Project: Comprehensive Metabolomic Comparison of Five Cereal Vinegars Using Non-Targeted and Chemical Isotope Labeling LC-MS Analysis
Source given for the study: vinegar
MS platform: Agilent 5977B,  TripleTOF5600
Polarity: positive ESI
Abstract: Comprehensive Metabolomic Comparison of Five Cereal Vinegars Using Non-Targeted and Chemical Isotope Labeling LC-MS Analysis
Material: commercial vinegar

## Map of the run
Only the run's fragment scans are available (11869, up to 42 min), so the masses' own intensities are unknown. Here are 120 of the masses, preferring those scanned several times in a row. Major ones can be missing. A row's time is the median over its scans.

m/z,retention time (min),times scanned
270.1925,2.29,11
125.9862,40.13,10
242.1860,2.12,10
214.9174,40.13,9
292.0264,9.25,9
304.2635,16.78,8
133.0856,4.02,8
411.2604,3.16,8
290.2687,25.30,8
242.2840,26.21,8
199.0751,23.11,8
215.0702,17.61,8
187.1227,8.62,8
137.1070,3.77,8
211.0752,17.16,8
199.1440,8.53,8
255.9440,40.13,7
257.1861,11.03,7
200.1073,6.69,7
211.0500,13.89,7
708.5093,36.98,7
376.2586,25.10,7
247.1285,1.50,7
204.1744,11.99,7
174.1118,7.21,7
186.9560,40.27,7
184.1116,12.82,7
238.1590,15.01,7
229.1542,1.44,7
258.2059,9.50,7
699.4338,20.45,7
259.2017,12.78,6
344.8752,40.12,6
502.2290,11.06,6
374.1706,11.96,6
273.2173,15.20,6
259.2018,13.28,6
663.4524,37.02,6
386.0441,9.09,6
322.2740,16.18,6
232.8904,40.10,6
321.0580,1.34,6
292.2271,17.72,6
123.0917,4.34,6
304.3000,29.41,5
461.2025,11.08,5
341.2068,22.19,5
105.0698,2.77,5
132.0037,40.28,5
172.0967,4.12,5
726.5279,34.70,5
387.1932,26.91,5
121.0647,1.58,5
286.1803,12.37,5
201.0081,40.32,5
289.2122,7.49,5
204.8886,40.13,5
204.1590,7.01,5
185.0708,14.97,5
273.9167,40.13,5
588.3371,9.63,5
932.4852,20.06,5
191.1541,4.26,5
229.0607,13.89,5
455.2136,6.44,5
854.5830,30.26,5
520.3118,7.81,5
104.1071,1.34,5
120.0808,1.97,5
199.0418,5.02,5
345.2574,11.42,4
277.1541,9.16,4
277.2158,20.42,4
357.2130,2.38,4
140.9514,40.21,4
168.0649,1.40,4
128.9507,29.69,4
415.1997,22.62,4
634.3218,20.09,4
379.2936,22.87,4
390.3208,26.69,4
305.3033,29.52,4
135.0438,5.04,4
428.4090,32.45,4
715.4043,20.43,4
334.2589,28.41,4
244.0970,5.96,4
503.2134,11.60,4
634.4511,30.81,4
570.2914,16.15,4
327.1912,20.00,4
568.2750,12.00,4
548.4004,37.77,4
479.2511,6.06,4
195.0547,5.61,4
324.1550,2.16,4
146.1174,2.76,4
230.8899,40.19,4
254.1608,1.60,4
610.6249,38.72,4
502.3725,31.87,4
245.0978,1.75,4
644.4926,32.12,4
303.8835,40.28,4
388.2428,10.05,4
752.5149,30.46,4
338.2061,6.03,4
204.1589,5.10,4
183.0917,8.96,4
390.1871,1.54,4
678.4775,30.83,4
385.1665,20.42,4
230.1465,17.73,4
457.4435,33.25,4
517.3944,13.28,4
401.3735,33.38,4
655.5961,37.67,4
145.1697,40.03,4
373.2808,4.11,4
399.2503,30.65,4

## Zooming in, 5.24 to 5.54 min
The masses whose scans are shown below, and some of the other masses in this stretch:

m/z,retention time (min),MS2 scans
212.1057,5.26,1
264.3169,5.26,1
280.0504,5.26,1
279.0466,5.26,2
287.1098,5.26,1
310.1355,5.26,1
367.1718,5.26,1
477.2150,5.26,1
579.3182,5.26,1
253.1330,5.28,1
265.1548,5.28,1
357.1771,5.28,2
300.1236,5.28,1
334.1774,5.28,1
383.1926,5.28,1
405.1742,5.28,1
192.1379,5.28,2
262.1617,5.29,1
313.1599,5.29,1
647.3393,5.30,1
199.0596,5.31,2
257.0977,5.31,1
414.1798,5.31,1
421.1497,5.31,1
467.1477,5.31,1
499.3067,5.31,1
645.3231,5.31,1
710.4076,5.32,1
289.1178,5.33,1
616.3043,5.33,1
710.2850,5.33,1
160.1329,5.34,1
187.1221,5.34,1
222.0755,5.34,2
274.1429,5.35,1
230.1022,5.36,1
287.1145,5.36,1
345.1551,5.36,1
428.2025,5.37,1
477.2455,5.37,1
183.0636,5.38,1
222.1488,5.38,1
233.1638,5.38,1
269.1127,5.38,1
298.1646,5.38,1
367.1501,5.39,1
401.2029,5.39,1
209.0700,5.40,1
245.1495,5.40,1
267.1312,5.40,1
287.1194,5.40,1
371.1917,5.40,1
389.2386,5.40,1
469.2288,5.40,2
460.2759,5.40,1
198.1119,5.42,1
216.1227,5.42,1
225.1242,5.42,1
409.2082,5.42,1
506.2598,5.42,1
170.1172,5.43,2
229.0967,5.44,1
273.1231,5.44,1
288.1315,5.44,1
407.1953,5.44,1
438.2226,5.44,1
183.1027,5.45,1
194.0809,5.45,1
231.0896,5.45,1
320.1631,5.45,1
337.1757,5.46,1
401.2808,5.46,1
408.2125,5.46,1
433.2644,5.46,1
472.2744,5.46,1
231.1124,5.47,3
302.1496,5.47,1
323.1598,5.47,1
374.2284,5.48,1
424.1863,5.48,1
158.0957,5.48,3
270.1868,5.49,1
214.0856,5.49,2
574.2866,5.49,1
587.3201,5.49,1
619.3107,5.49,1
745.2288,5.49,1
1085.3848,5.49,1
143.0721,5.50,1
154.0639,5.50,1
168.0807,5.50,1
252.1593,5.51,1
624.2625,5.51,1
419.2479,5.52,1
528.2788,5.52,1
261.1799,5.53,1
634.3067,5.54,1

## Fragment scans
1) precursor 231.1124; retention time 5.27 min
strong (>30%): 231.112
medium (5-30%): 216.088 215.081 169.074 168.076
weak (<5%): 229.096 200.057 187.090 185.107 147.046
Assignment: C13H15N2O2+; most likely C13H14N2O2 as [M+H]+. No structure assigned.

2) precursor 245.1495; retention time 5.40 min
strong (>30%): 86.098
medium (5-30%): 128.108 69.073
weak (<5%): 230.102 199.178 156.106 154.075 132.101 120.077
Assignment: The ion is C11H21N2O4+. A better scan would help confirm this.

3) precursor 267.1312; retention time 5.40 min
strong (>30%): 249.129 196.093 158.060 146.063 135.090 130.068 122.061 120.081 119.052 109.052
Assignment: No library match. No confident formula. Precursor loses C5H8O4 to 135.090.

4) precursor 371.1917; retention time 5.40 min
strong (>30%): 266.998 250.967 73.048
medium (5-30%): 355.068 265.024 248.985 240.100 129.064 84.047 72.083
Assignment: Likely siloxane background ion.

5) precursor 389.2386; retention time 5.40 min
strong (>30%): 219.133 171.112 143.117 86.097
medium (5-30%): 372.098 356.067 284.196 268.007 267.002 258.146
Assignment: Ion formula probably C17H33N4O6+.

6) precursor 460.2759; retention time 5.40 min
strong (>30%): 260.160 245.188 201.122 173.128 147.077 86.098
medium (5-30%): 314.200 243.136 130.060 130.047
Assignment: C20H38N5O7+; most likely C20H37N5O7 as [M+H]+. No structure assigned.

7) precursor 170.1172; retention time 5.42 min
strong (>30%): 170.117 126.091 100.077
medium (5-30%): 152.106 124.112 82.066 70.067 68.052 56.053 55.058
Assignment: The ion is C9H16NO2+.

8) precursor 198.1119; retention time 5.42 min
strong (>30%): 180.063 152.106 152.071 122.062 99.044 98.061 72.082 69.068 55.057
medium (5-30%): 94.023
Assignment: C10H16NO3+; most likely C10H15NO3 as [M+H]+. No structure assigned.

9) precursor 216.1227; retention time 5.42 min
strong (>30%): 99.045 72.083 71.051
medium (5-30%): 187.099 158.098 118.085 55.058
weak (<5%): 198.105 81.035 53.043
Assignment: The ion is C10H18NO4+. This ion alone may not settle the call.

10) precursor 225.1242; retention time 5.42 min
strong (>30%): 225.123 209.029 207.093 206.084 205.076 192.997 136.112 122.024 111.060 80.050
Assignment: Ion formula probably C11H17N2O3+. This spectrum alone may not be enough to confirm it. Some main peaks are unassigned, so the spectrum may be mixed.

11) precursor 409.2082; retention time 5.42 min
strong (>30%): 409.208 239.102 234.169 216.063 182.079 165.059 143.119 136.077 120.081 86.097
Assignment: C19H29N4O6+; most likely C19H28N4O6 as [M+H]+. No structure assigned.

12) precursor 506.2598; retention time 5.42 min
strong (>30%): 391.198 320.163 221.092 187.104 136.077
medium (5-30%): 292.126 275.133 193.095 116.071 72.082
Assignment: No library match. No confident formula. By mass alone: 136.077 C8H10NO+, 116.071 C5H10NO2+, 72.082 C4H10N+.

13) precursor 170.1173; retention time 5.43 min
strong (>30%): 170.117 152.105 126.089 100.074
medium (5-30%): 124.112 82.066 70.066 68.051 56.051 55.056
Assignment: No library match. No confident formula. Precursor loses CH2O2 to 124.112. By mass alone: 124.112 C8H14N+, 82.066 C5H8N+, 70.066 C4H8N+, 68.051 C4H6N+.

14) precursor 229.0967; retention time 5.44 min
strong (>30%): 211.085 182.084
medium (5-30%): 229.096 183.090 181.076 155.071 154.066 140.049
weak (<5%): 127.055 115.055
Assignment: C13H13N2O2+; most likely C13H12N2O2 as [M+H]+. No structure assigned.
Chance of each structure for C13H12N2O2 [M+H]+: 1-(9H-pyrido[3,4-b]indol-1-yl)ethane-1,2-diol, OCC(O)c1nccc2c1[nH]c1ccccc12 (0.48) | [1-(hydroxymethyl)-9H-pyrido[3,4-b]indol-3-yl]methanol, OCc1cc2c([nH]c3ccccc32)c(CO)n1 (0.06) | [6-(hydroxymethyl)-1H-benzo[f]benzimidazol-7-yl]methanol, OCc1cc2cc3nc[nH]c3cc2cc1CO (0.05) | not listed (0.41)

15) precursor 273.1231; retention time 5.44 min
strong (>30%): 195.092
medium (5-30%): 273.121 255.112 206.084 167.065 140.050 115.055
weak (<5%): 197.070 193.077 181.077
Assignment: Tentatively 4-(9H-Pyrido[3,4-b]indol-1-yl)-1,2,4-butanetriol, OCC(O)CC(O)c1nccc2c1[nH]c1ccccc12 or a related isomer (C15H16N2O3, [M+H]+).
Chance of each structure for C15H16N2O3 [M+H]+: 4-(9H-Pyrido[3,4-b]indol-1-yl)-1,2,4-butanetriol, OCC(O)CC(O)c1nccc2c1[nH]c1ccccc12 (0.21) | OCC(O)C(O)Cc1nccc2c1[nH]c1ccccc12 (in silico) (0.04) | not listed (0.75)

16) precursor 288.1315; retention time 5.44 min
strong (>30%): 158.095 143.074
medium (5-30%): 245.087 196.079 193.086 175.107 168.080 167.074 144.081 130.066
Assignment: The ion is C15H18N3O3+. Class: Carboxylic acids and derivatives.

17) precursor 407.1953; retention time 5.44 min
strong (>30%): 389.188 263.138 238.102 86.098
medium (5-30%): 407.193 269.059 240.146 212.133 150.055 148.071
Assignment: Ion formula probably C16H31N4O6S+.

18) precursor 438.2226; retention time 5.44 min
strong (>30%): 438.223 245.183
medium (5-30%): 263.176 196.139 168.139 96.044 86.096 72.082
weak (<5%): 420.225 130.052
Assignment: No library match. No confident formula. By mass alone: 168.139 C10H18NO+, 86.096 C5H12N+.

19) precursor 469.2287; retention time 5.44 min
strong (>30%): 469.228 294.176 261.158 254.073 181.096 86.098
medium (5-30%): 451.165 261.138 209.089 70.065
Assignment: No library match. No confident formula. By mass alone: 70.065 C4H8N+.

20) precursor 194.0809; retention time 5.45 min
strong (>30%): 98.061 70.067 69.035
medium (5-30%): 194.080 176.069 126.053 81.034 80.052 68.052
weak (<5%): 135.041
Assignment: [M+H]+ of C10H11NO3, probably 1-[2-(furan-2-yl)-2-oxoethyl]pyrrolidin-2-one, O=C(CN1CCCC1=O)c1ccco1.
Chance of each structure for C10H11NO3 [M+H]+: 1-[2-(furan-2-yl)-2-oxoethyl]pyrrolidin-2-one, O=C(CN1CCCC1=O)c1ccco1 (0.71) | 5-[(2-oxopyrrolidin-1-yl)methyl]furan-2-carbaldehyde, O=Cc1ccc(CN2CCCC2=O)o1 (0.06) | not listed (0.23)

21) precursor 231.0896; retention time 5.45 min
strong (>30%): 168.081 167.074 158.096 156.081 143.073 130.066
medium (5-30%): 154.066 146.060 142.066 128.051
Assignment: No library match. No confident formula. Precursor loses CH2O2 + H2O to 167.074. By mass alone: 158.096 C11H12N+, 156.081 C11H10N+, 142.066 C10H8N+, 130.066 C9H8N+.

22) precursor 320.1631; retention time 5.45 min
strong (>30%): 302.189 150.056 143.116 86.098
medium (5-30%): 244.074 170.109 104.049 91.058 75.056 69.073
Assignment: C13H26N3O4S+; most likely C13H25N3O4S as [M+H]+. No structure assigned.

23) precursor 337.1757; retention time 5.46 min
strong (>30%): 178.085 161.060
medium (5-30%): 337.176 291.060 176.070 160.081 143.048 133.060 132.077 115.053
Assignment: C17H25N2O5+; most likely C17H24N2O5 as [M+H]+. No structure assigned. Class: Carboxylic acids and derivatives.
Chance of each structure for C17H24N2O5 [M+H]+: CCC(C)C(NC(=O)C1Cc2cc(O)c(O)cc2C(C)N1)C(=O)O (in silico) (0.07) | CC(C)CC(NC(=O)C1Cc2cc(O)c(O)cc2C(C)N1)C(=O)O (in silico) (0.03) | not listed (0.90)

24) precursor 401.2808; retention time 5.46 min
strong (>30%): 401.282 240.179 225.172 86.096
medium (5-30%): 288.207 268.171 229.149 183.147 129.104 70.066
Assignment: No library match. No confident formula. By mass alone: 86.096 C5H12N+, 70.066 C4H8N+.

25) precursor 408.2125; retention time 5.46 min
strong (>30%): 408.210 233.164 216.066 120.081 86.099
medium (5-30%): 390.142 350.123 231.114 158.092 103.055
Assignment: C20H30N3O6+; most likely C20H29N3O6 as [M+H]+. No structure assigned.
Chance of each structure for C20H29N3O6 [M+H]+: Phe-Leu-Glu, CC(C)CC(NC(=O)C(N)Cc1ccccc1)C(=O)NC(CCC(=O)O)C(=O)O (0.14) | Leu-Phe-Glu, CC(C)CC(N)C(=O)NC(Cc1ccccc1)C(=O)NC(CCC(=O)O)C(=O)O (0.10) | Phe-Ile-Glu, CCC(C)C(NC(=O)C(N)Cc1ccccc1)C(=O)NC(CCC(=O)O)C(=O)O (0.05) | Ile-Phe-Glu, CCC(C)C(N)C(=O)NC(Cc1ccccc1)C(=O)NC(CCC(=O)O)C(=O)O (0.04) | not listed (0.67)

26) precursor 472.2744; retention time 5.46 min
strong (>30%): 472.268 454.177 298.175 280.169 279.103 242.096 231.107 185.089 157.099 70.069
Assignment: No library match. No confident formula.

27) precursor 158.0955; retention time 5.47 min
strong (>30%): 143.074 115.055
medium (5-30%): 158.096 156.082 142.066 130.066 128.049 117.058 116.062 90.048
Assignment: The ion is C11H12N+. May be an in-source fragment.

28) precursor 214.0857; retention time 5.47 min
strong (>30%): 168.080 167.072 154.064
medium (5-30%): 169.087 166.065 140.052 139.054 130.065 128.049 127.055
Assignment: C13H12NO2+; most likely C13H11NO2 as [M+H]+. No structure assigned.

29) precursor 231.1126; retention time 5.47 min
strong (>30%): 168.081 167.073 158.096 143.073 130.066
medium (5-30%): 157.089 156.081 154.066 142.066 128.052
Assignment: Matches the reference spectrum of Tetrahydroharman-3-carboxylic acid. Formula C13H14N2O2, ion [M+H]+, structure CC1NC(C(=O)O)Cc2c1[nH]c1ccccc21.

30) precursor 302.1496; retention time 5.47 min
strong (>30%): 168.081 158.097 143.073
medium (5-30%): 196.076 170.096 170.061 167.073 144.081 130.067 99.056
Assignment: C16H20N3O3+; most likely C16H19N3O3 as [M+H]+. No structure assigned. Class: Harmala alkaloids.
Chance of each structure for C16H19N3O3 [M+H]+: CC(NC(=O)C1Cc2c([nH]c3ccccc23)C(C)N1)C(=O)O (in silico) (0.19) | not listed (0.81)

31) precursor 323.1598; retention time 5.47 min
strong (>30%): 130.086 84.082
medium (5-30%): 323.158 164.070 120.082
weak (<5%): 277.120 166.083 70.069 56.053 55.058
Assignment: C16H23N2O5+; most likely C16H22N2O5 as [M+H]+. No structure assigned.
Chance of each structure for C16H22N2O5 [M+H]+: CC(C)C(NCC(=O)O)C(=O)NC(Cc1ccccc1)C(=O)O (in silico) (0.14) | CC(C)C(NCC(=O)NC(Cc1ccccc1)C(=O)O)C(=O)O (in silico) (0.03) | not listed (0.83)

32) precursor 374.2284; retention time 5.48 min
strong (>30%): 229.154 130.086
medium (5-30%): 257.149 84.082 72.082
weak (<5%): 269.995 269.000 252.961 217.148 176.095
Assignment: C17H32N3O6+; most likely C17H31N3O6 as [M+H]+. No structure assigned.
Chance of each structure for C17H31N3O6 [M+H]+: COC(=O)NC(C(=O)NC(C(=O)NC(C(=O)O)C(C)C)C(C)C)C(C)C (0.39) | not listed (0.61)

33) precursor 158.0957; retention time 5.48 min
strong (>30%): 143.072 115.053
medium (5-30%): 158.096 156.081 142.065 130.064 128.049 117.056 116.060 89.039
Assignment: The ion is C11H12N+. May be an in-source fragment.

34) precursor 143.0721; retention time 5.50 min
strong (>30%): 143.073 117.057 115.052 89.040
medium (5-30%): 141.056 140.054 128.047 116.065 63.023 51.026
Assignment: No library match. No confident formula. Precursor loses 3 H2O to 89.040.

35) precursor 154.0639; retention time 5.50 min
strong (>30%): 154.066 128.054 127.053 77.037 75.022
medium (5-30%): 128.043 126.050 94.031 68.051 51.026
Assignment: Ion formula probably C11H8N+. May be an in-source fragment.

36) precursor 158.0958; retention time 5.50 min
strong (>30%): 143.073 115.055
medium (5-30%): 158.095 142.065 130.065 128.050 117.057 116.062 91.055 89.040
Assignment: The ion is C11H12N+. May be an in-source fragment.

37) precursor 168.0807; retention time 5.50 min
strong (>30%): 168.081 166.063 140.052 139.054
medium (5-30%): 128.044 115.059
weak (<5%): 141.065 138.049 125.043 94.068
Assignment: The ion is C12H10N+. May be an in-source fragment.

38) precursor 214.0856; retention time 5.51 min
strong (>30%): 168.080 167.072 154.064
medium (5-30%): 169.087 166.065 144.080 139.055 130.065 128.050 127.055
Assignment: The ion is C13H12NO2+.

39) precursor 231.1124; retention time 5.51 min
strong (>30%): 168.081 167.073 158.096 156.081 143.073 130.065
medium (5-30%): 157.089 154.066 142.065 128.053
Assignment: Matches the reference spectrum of Tetrahydroharman-3-carboxylic acid. Formula C13H14N2O2, ion [M+H]+, structure CC1NC(C(=O)O)Cc2c1[nH]c1ccccc21.

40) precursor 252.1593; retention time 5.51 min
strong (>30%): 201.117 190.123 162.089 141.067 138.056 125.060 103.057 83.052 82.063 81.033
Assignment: C14H22NO3+; most likely C14H21NO3 as [M+H]+. No structure assigned. Some main peaks are unassigned, so the spectrum may be mixed.

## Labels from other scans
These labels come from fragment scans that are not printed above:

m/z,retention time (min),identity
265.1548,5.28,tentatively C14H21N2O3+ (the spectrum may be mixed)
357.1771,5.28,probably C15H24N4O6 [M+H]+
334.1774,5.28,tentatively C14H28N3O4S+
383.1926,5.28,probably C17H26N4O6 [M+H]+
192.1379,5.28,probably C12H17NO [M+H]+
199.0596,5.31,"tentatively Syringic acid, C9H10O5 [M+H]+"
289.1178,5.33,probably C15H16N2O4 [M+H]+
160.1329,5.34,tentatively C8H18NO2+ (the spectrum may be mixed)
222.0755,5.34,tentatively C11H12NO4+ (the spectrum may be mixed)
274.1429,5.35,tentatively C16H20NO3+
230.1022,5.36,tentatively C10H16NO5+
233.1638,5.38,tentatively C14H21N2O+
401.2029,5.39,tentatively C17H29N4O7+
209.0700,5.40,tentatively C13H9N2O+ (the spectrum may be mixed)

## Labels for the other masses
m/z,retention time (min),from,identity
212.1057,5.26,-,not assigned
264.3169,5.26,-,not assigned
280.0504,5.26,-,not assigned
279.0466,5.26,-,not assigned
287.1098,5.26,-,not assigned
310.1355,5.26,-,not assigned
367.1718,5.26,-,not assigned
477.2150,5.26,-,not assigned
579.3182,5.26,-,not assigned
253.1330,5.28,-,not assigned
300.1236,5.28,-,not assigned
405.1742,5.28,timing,probably [M+Na]+ of the molecule that gives 383.1926 (C17H26N4O6)
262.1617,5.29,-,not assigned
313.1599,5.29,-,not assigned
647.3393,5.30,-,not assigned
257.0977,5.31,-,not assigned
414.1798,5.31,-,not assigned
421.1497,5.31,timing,probably [M+K]+ of the molecule that gives 383.1926 (C17H26N4O6)
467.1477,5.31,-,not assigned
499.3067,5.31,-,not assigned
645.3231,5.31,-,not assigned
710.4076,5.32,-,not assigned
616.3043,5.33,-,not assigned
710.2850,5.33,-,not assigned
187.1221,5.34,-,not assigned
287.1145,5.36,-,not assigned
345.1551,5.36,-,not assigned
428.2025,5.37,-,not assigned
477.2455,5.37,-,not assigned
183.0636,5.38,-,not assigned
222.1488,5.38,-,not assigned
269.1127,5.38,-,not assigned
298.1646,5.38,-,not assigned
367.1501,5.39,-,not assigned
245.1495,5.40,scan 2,probably C11H21N2O4+
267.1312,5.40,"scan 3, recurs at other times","not assigned (perhaps background, or a peak's tail)"
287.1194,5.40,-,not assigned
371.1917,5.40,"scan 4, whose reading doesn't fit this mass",not assigned
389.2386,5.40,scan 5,tentatively C17H33N4O6+
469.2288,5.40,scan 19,not assigned
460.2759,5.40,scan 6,probably C20H37N5O7 [M+H]+
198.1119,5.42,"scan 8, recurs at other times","probably C10H15NO3 [M+H]+ (perhaps background, or a peak's tail)"
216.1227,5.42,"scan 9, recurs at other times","probably C10H18NO4+ (perhaps background, or a peak's tail)"
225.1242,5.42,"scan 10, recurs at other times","tentatively C11H17N2O3+ (the spectrum may be mixed) (perhaps background, or a peak's tail)"
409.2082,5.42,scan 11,probably C19H28N4O6 [M+H]+
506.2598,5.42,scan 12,not assigned
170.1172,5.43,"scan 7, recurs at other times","C9H16NO2+ (perhaps background, or a peak's tail)"
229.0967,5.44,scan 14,probably C13H12N2O2 [M+H]+
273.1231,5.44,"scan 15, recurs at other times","tentatively 4-(9H-Pyrido[3,4-b]indol-1-yl)-1,2,4-butanetriol or an isomer, C15H16N2O3 [M+H]+ (perhaps background, or a peak's tail)"
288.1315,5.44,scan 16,C15H18N3O3+
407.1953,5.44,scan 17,tentatively C16H31N4O6S+
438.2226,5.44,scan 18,not assigned
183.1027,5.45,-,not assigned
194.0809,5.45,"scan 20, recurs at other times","likely 1-[2-(furan-2-yl)-2-oxoethyl]pyrrolidin-2-one, C10H11NO3 [M+H]+ (perhaps background, or a peak's tail)"
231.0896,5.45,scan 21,not assigned
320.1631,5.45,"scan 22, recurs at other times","probably C13H25N3O4S [M+H]+ (perhaps background, or a peak's tail)"
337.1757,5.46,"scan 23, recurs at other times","probably C17H24N2O5 [M+H]+ (perhaps background, or a peak's tail)"
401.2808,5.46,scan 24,not assigned
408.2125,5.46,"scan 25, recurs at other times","probably C20H29N3O6 [M+H]+ (perhaps background, or a peak's tail)"
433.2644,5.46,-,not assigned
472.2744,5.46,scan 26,not assigned
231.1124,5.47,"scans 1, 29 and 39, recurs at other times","putatively Tetrahydroharman-3-carboxylic acid, C13H14N2O2 [M+H]+ (perhaps background, or a peak's tail)"
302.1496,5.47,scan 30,probably C16H19N3O3 [M+H]+
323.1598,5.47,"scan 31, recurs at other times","probably C16H22N2O5 [M+H]+ (perhaps background, or a peak's tail)"
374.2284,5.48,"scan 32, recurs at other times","probably C17H31N3O6 [M+H]+ (perhaps background, or a peak's tail)"
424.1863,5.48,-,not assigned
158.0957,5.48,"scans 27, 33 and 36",C11H12N+
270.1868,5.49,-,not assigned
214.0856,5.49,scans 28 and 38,probably C13H11NO2 [M+H]+
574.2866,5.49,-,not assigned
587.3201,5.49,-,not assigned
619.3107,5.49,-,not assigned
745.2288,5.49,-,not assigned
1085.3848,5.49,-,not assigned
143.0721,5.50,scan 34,not assigned
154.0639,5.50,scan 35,tentatively C11H8N+
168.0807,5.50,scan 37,probably C12H10N+
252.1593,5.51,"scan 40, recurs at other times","probably C14H21NO3 [M+H]+ (the spectrum may be mixed) (perhaps background, or a peak's tail)"
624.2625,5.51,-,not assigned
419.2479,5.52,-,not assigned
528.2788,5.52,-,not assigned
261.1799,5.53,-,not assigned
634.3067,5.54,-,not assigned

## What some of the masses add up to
- At 5.28 min, 3 masses probably come from one molecule, C17H26N4O6: 383.1926 [M+H]+, 405.1742 [M+Na]+ and 421.1497 [M+K]+.